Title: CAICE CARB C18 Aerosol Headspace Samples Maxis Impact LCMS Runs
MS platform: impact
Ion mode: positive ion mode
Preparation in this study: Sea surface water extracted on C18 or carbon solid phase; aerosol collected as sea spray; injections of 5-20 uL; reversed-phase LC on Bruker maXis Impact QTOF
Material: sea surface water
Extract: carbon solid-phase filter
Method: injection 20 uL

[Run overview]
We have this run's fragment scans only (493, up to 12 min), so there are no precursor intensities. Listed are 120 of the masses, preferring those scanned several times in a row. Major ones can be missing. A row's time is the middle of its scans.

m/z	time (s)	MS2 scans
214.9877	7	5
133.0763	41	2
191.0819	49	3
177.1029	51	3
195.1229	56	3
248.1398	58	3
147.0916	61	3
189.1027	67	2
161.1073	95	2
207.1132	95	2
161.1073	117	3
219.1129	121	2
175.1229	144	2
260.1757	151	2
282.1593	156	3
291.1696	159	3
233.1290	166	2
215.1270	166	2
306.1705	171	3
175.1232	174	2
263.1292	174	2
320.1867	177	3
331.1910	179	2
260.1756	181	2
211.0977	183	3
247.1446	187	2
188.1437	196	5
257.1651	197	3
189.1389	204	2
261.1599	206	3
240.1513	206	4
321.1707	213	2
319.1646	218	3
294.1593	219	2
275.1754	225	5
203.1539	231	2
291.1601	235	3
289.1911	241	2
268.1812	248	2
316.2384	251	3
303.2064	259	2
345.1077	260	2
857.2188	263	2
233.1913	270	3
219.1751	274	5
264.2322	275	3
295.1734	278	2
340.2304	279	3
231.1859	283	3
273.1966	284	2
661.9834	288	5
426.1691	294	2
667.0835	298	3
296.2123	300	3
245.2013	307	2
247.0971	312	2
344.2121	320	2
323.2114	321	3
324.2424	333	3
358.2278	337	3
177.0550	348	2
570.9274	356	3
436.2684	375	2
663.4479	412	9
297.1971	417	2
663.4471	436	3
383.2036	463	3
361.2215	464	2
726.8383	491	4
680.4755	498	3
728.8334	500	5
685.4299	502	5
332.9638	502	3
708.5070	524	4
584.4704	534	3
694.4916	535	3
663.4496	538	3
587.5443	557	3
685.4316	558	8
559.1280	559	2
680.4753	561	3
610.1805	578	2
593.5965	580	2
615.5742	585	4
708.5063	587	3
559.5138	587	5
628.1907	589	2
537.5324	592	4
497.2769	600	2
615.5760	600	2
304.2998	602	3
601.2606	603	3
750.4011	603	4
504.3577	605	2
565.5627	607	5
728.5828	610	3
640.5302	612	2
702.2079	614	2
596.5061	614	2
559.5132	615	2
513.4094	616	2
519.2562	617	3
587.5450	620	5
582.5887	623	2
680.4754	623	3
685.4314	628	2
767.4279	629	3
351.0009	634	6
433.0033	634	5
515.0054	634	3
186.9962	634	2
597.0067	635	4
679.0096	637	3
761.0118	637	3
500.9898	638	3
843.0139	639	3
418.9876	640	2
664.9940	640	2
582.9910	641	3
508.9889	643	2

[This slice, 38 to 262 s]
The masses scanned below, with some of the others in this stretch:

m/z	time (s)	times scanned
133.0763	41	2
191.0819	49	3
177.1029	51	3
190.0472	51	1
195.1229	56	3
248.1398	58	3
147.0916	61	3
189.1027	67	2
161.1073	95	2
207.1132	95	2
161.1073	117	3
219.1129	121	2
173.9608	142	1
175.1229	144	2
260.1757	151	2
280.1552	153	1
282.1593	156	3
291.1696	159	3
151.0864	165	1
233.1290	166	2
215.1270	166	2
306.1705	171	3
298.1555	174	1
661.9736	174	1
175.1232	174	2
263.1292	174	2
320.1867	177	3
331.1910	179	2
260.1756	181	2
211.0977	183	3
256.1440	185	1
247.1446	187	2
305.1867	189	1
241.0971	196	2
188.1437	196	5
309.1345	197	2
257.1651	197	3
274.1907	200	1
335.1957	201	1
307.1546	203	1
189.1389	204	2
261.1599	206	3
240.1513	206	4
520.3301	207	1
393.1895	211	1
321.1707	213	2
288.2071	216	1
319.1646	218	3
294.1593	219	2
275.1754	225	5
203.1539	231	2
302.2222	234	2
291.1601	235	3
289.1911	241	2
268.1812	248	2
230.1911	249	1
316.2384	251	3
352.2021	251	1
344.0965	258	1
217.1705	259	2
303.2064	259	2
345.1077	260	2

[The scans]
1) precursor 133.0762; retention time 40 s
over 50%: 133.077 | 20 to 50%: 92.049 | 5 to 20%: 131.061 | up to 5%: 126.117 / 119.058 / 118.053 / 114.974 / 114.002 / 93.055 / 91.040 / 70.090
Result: Composition C8H9N2+; not identified further.
Annotated peaks: 92.049: C6H6N+ (loss of C2H3N) | 133.077: C8H9N2+ precursor

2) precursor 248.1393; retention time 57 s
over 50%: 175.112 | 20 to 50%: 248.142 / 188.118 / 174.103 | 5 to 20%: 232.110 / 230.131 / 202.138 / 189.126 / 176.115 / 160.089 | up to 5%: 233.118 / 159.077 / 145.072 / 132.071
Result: Tentative composition C13H18N3O2+.
Annotated peaks: 174.103: C10H12N3+ (loss of C3H6O2) | 175.112: C12H15O+ (loss of CH3N3O) | 188.118: C11H14N3+ (loss of C2H4O2) | 230.131: C13H16N3O+ (loss of H2O) | 232.110: C12H14N3O2+ (loss of CH4) | 248.142: C13H18N3O2+ precursor

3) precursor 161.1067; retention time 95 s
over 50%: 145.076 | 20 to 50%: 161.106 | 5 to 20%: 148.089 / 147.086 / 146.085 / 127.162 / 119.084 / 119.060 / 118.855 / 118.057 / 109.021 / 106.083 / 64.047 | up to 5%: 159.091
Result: Likely formula C10H12N2 ([M+H]+, ion C10H13N2+).
Annotated peaks: 119.060: C7H7N2+ (loss of C3H6) | 119.084: C9H11+ (loss of CH2N2) | 145.076: C9H9N2+ (loss of CH4) | 161.106: C10H13N2+ precursor

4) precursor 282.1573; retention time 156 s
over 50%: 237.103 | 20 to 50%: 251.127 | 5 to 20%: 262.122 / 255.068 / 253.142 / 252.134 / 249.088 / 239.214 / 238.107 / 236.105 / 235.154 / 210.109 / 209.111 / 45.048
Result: Tentative composition C17H20N3O+.
Annotated peaks: 236.105: C16H14NO+ (loss of CH6N2) | 237.103: C15H13N2O+ (loss of C2H7N)

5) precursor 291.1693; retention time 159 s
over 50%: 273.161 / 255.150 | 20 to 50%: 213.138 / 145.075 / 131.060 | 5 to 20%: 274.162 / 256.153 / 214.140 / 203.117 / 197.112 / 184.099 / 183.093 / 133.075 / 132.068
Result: Likely formula C16H22N2O3 ([M+H]+, ion C16H23N2O3+).
Annotated peaks: 131.060: C8H7N2+ | 133.075: C8H9N2+ | 145.075: C9H9N2+ | 184.099: C9H14NO3+ | 203.117: C12H15N2O+ (loss of C4H8O2) | 213.138: C14H17N2+ (loss of C2H6O3) | 255.150: C16H19N2O+ (loss of 2 H2O) | 273.161: C16H21N2O2+ (loss of H2O)

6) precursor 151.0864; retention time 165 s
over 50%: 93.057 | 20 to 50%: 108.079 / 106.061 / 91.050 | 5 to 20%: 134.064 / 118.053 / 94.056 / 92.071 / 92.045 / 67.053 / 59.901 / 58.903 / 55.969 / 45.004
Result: Likely formula C8H10N2O ([M+H]+, ion C8H11N2O+).
Structure candidates for C8H10N2O [M+H]+, most likely first: 0.39 3-Amino-4-methylbenzamide, Cc1ccc(C(N)=O)cc1N | 0.18 (4-methylphenyl)urea, Cc1ccc(NC(N)=O)cc1 | 0.05 3-ethenyl-2H-pyridine-1-carboxamide, C=CC1=CC=CN(C(N)=O)C1 | 0.38 other
Annotated peaks: 67.053: C5H7+ (loss of C3H4N2O) | 108.079: C7H10N+ (loss of HNCO)

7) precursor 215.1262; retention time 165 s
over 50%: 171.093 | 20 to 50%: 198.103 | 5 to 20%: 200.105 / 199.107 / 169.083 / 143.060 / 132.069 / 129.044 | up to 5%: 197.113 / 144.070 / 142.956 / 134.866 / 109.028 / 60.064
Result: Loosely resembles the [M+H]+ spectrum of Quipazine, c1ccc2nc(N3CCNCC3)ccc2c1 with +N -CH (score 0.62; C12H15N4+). Ranked ion formulas (unconfirmed): C12H15N4+, score 0.80. The first would be C12H14N4 as [M+H]+. If C12H15N4+: assigned product ions: 198.103 C12H12N3+, 171.093 C11H11N2+, 143.060 C9H7N2+, 129.044 C8H5N2+.

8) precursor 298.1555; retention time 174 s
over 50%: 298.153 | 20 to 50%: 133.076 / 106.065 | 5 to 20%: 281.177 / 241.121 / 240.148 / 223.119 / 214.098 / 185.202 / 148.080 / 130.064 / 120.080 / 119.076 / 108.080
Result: Tentative composition C17H20N3O2+.
Structure candidates for C17H19N3O2 [M+H]+, most likely first: 0.15 CNc1ccc(C=NOCC(=O)Nc2ccc(C)cc2)cc1 (in silico) | 0.85 other
Annotated peaks: 106.065: C7H8N+ | 108.080: C7H10N+ | 120.080: C8H10N+ | 130.064: C9H8N+ | 133.076: C8H9N2+ | 214.098: C12H12N3O+ (loss of C5H8O) | 240.148: C15H18N3+ (loss of C2H2O2) | 241.121: C16H17O2+ (loss of CH3N3) | 298.153: C17H20N3O2+ precursor

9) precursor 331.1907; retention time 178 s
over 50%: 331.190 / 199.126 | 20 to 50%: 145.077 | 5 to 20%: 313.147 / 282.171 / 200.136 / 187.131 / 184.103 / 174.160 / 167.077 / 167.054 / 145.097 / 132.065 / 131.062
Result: Small ions: 174.160 C8H20N3O+, 132.065 C5H10NO3+.

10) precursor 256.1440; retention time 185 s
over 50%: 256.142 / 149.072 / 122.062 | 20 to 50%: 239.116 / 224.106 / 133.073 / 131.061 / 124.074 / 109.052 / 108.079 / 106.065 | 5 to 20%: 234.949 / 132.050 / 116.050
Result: Likely formula C15H17N3O ([M+H]+, ion C15H18N3O+).

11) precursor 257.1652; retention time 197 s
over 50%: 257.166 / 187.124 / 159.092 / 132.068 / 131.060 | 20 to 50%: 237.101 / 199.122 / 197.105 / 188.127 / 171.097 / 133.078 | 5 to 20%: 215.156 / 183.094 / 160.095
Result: Tentative composition C16H21N2O+. A better scan would help confirm this.
Annotated peaks: 131.060: C8H7N2+ | 133.078: C8H9N2+ | 159.092: C10H11N2+ (loss of C6H10O) | 187.124: C12H15N2+ (loss of C4H6O) | 199.122: C13H15N2+ (loss of C3H6O) | 215.156: C14H19N2+ (loss of C2H2O) | 257.166: C16H21N2O+ precursor

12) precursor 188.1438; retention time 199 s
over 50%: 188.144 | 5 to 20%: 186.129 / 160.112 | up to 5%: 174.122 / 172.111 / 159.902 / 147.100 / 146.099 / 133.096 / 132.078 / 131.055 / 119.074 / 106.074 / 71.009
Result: Likely formula C13H17N ([M+H]+, ion C13H18N+).

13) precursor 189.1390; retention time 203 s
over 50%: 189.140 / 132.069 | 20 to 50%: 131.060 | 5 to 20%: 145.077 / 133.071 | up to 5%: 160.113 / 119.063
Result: Likely formula C12H16N2 ([M+H]+, ion C12H17N2+).
Structure candidates for C12H16N2 [M+H]+, most likely first: 0.30 2-pentyl-1H-benzimidazole, CCCCCc1nc2ccccc2[nH]1 | 0.06 2-(3-methylbutyl)-1H-benzimidazole, CC(C)CCc1nc2ccccc2[nH]1 | 0.64 other
Annotated peaks: 131.060: C8H7N2+ (loss of C4H10) | 145.077: C9H9N2+ (loss of C3H8) | 189.140: C12H17N2+ precursor

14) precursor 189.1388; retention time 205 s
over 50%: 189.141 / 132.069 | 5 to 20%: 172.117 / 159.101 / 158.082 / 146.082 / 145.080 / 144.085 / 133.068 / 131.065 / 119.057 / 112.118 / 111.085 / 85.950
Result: Tentatively 2-pentyl-1H-benzimidazole, CCCCCc1nc2ccccc2[nH]1 (C12H16N2, [M+H]+). A better scan would help confirm this.
Structure candidates for C12H16N2 [M+H]+, most likely first: 0.51 2-pentyl-1H-benzimidazole, CCCCCc1nc2ccccc2[nH]1 | 0.04 2-(3-methylbutyl)-1H-pyrrolo[2,3-b]pyridine, CC(C)CCc1cc2cccnc2[nH]1 | 0.45 other

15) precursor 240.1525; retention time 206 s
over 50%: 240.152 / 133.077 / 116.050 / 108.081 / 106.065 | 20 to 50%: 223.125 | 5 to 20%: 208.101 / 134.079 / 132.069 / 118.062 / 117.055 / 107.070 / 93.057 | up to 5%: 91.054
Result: Ranked ion formulas (unconfirmed): C12H22N3S+, score 0.75. The first would be C12H21N3S as [M+H]+. If C12H22N3S+: assigned product ions: 223.125 C12H19N2S+, 133.077 C8H9N2+, 116.050 C8H6N+, 108.081 C7H10N+, 106.065 C7H8N+, 91.054 C7H7+.

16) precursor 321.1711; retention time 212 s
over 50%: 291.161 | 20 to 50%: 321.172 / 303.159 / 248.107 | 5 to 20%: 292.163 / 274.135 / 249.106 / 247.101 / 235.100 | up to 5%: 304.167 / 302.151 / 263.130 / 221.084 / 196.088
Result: Likely metal adduct ion.

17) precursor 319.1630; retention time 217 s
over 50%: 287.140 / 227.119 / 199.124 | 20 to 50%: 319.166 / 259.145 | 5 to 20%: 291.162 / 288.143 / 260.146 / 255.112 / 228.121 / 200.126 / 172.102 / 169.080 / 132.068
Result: Ranked ion formulas (unconfirmed): C17H23N2O4+, score 0.37. Neutral losses: CH4O to 287.140, C2H4O2 to 259.145.

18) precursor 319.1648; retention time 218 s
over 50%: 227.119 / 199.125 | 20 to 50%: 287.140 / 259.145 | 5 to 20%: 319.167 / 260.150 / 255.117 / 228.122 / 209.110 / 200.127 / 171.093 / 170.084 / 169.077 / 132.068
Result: Neutral losses: CH4O to 287.140, C2H4O2 to 259.145.

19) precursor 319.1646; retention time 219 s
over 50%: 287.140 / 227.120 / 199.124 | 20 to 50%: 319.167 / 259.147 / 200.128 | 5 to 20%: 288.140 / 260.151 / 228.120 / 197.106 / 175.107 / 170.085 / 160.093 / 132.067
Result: Neutral losses: CH4O to 287.140, C2H4O2 to 259.147.

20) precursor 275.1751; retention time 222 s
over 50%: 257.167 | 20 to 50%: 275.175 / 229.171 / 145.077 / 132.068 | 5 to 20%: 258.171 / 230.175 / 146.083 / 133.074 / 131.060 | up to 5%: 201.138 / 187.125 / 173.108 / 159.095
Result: Likely 9-(1H-benzimidazol-2-yl)nonanoic acid, O=C(O)CCCCCCCCc1nc2ccccc2[nH]1 (C16H22N2O2, [M+H]+).
Structure candidates for C16H22N2O2 [M+H]+, most likely first: 0.71 9-(1H-benzimidazol-2-yl)nonanoic acid, O=C(O)CCCCCCCCc1nc2ccccc2[nH]1 | 0.29 other
Annotated peaks: 131.060: C8H7N2+ from *Cc1nc2ccccc2[nH]1 | 145.077: C9H9N2+ from *CCc1nc2ccccc2[nH]1 | 229.171: C15H21N2+ (loss of CH2O2) | 257.167: C16H21N2O+ (loss of H2O) | 275.175: C16H23N2O2+ precursor

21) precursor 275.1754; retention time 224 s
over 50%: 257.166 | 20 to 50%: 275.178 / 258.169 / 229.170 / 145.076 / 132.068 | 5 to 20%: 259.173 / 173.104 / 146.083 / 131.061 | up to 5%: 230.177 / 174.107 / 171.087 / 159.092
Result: Tentatively 9-(1H-benzimidazol-2-yl)nonanoic acid, O=C(O)CCCCCCCCc1nc2ccccc2[nH]1 (C16H22N2O2, [M+H]+).
Structure candidates for C16H22N2O2 [M+H]+, most likely first: 0.70 9-(1H-benzimidazol-2-yl)nonanoic acid, O=C(O)CCCCCCCCc1nc2ccccc2[nH]1 | 0.30 other
Annotated peaks: 131.061: C8H7N2+ | 145.076: C9H9N2+ | 159.092: C10H11N2+ | 229.170: C15H21N2+ (loss of CH2O2) | 257.166: C16H21N2O+ (loss of H2O) | 275.178: C16H23N2O2+ precursor

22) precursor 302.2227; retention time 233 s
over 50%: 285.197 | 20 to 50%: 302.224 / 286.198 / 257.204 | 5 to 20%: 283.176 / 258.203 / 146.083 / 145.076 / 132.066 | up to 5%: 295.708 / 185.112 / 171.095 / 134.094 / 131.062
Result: Ranked ion formulas (unconfirmed): C18H28N3O+, score 0.83; C16H33NO2P+, score 0.08. The first would be C18H27N3O as [M+H]+. If C18H28N3O+: fragments: 285.197 C18H25N2O+, 257.204 C17H25N2+, 145.076 C9H9N2+. Neutral losses: NH3 to 285.197, CH3NO to 257.204.

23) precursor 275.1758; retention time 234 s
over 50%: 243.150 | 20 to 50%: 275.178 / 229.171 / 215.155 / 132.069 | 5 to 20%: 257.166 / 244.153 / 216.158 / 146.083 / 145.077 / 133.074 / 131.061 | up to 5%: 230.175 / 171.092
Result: Likely formula C16H22N2O2 ([M+H]+, ion C16H23N2O2+).
Annotated peaks: 131.061: C8H7N2+ | 145.077: C9H9N2+ | 171.092: C11H11N2+ | 215.155: C14H19N2+ (loss of C2H4O2) | 229.171: C15H21N2+ (loss of CH2O2) | 243.150: C15H19N2O+ (loss of CH4O) | 257.166: C16H21N2O+ (loss of H2O) | 275.178: C16H23N2O2+ precursor

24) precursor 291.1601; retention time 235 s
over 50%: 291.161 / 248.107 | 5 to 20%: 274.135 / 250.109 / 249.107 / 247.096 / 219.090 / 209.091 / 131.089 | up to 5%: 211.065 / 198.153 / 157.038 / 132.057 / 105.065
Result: Likely formula C18H18N4 ([M+H]+, ion C18H19N4+). A better scan would help confirm this.
Structure candidates for C18H18N4 [M+H]+, most likely first: 0.19 spiro[1,3-dihydroimidazo[4,5-b]phenazine-2,1'-cyclohexane], c1ccc2nc3cc4c(cc3nc2c1)NC1(CCCCC1)N4 | 0.81 other
Annotated peaks: 132.057: C7H6N3+ | 219.090: C15H11N2+ (loss of C3H8N2) | 247.096: C15H11N4+ (loss of C3H8) | 274.135: C18H16N3+ (loss of NH3) | 291.161: C18H19N4+ precursor

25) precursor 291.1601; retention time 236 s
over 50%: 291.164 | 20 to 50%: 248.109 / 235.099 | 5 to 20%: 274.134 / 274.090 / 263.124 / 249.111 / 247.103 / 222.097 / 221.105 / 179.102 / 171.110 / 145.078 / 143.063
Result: Composition C18H19N4+; not identified further. A better scan would help confirm this.

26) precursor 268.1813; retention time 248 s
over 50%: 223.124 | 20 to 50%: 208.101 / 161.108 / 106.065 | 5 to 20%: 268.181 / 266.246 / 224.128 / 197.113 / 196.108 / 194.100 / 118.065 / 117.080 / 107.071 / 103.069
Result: Tentative composition C17H22N3+.
Structure candidates for C17H22N3 [M]+, most likely first: 0.25 Auramine, CN(C)c1ccc(C(N)=C2C=CC(=[N+](C)C)C=C2)cc1 | 0.75 other
Annotated peaks: 106.065: C7H8N+ | 118.065: C8H8N+ | 161.108: C10H13N2+ | 223.124: C15H15N2+ (loss of C2H7N) | 268.181: C17H22N3+ precursor

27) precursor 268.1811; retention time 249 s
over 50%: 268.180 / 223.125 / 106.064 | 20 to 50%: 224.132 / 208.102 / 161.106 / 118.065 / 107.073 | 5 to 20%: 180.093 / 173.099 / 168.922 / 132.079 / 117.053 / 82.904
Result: Ranked ion formulas (unconfirmed): C17H22N3+, score 0.75; C14H26N3S+, score 0.24. The first would be C17H21N3 as [M+H]+. If C17H22N3+: assigned ions: 223.125 C15H15N2+, 161.106 C10H13N2+, 132.079 C9H10N+, 118.065 C8H8N+, 106.064 C7H8N+. Neutral losses: C2H7N to 223.125.

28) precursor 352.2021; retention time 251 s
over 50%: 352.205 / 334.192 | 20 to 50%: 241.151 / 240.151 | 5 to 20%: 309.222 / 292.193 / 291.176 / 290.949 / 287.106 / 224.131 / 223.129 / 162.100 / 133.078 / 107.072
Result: Neutral losses: H2O to 334.192.

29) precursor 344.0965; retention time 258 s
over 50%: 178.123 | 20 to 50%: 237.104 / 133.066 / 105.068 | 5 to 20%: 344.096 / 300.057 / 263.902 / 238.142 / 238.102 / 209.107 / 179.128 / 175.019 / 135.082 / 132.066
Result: Ranked ion formulas (unconfirmed): C15H22NO4S2+, score 0.13.

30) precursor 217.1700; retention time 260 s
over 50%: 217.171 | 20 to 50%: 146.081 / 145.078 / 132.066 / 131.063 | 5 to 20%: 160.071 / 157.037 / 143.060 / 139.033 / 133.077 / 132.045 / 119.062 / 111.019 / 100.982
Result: Tentative composition C14H21N2+. A better scan would help confirm this. Much of the strong signal is not assigned to this ion.

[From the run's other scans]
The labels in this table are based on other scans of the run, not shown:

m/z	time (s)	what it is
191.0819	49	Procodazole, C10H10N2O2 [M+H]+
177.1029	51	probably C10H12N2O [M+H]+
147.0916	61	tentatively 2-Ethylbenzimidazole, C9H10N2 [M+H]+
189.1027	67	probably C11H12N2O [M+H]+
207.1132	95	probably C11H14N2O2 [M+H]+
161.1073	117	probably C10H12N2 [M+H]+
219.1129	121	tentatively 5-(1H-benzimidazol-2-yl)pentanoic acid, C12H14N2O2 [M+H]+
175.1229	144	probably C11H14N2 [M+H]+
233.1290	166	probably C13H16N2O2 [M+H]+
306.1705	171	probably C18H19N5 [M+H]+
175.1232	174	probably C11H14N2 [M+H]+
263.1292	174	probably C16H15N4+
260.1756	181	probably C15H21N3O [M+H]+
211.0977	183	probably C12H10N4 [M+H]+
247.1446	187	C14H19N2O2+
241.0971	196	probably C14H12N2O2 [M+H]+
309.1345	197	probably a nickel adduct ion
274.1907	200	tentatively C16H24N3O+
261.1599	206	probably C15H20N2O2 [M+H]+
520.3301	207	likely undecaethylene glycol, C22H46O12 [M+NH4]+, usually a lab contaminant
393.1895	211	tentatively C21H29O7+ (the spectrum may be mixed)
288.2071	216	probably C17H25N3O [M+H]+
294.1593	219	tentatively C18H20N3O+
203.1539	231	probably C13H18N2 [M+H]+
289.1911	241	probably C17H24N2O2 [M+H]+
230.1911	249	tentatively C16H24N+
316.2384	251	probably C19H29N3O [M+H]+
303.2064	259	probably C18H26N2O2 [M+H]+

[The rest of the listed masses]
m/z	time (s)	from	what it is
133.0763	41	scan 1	C8H9N2+
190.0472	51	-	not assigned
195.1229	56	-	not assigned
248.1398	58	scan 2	tentatively C13H18N3O2+
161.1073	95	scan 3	probably C10H12N2 [M+H]+
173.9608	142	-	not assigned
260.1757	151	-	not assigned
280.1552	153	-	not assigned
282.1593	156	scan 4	tentatively C17H20N3O+
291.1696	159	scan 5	probably C16H22N2O3 [M+H]+
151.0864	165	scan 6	probably C8H10N2O [M+H]+
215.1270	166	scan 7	not assigned
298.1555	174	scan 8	tentatively C17H20N3O2+
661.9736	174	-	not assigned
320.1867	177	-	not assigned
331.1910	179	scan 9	not assigned
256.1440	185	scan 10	probably C15H17N3O [M+H]+
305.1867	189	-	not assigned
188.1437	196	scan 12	probably C13H17N [M+H]+
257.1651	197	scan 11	tentatively C16H21N2O+
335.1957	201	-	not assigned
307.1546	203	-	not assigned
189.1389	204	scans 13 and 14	tentatively 2-pentyl-1H-benzimidazole, C12H16N2 [M+H]+
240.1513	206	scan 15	not assigned
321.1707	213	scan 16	probably a metal adduct ion
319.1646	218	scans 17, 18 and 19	not assigned
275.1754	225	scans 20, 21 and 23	likely 9-(1H-benzimidazol-2-yl)nonanoic acid, C16H22N2O2 [M+H]+
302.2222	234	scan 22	not assigned
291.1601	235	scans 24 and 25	probably C18H18N4 [M+H]+
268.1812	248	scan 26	tentatively C17H22N3+
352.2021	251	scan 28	not assigned
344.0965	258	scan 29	not assigned
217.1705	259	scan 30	tentatively C14H21N2+ (the spectrum may be mixed)
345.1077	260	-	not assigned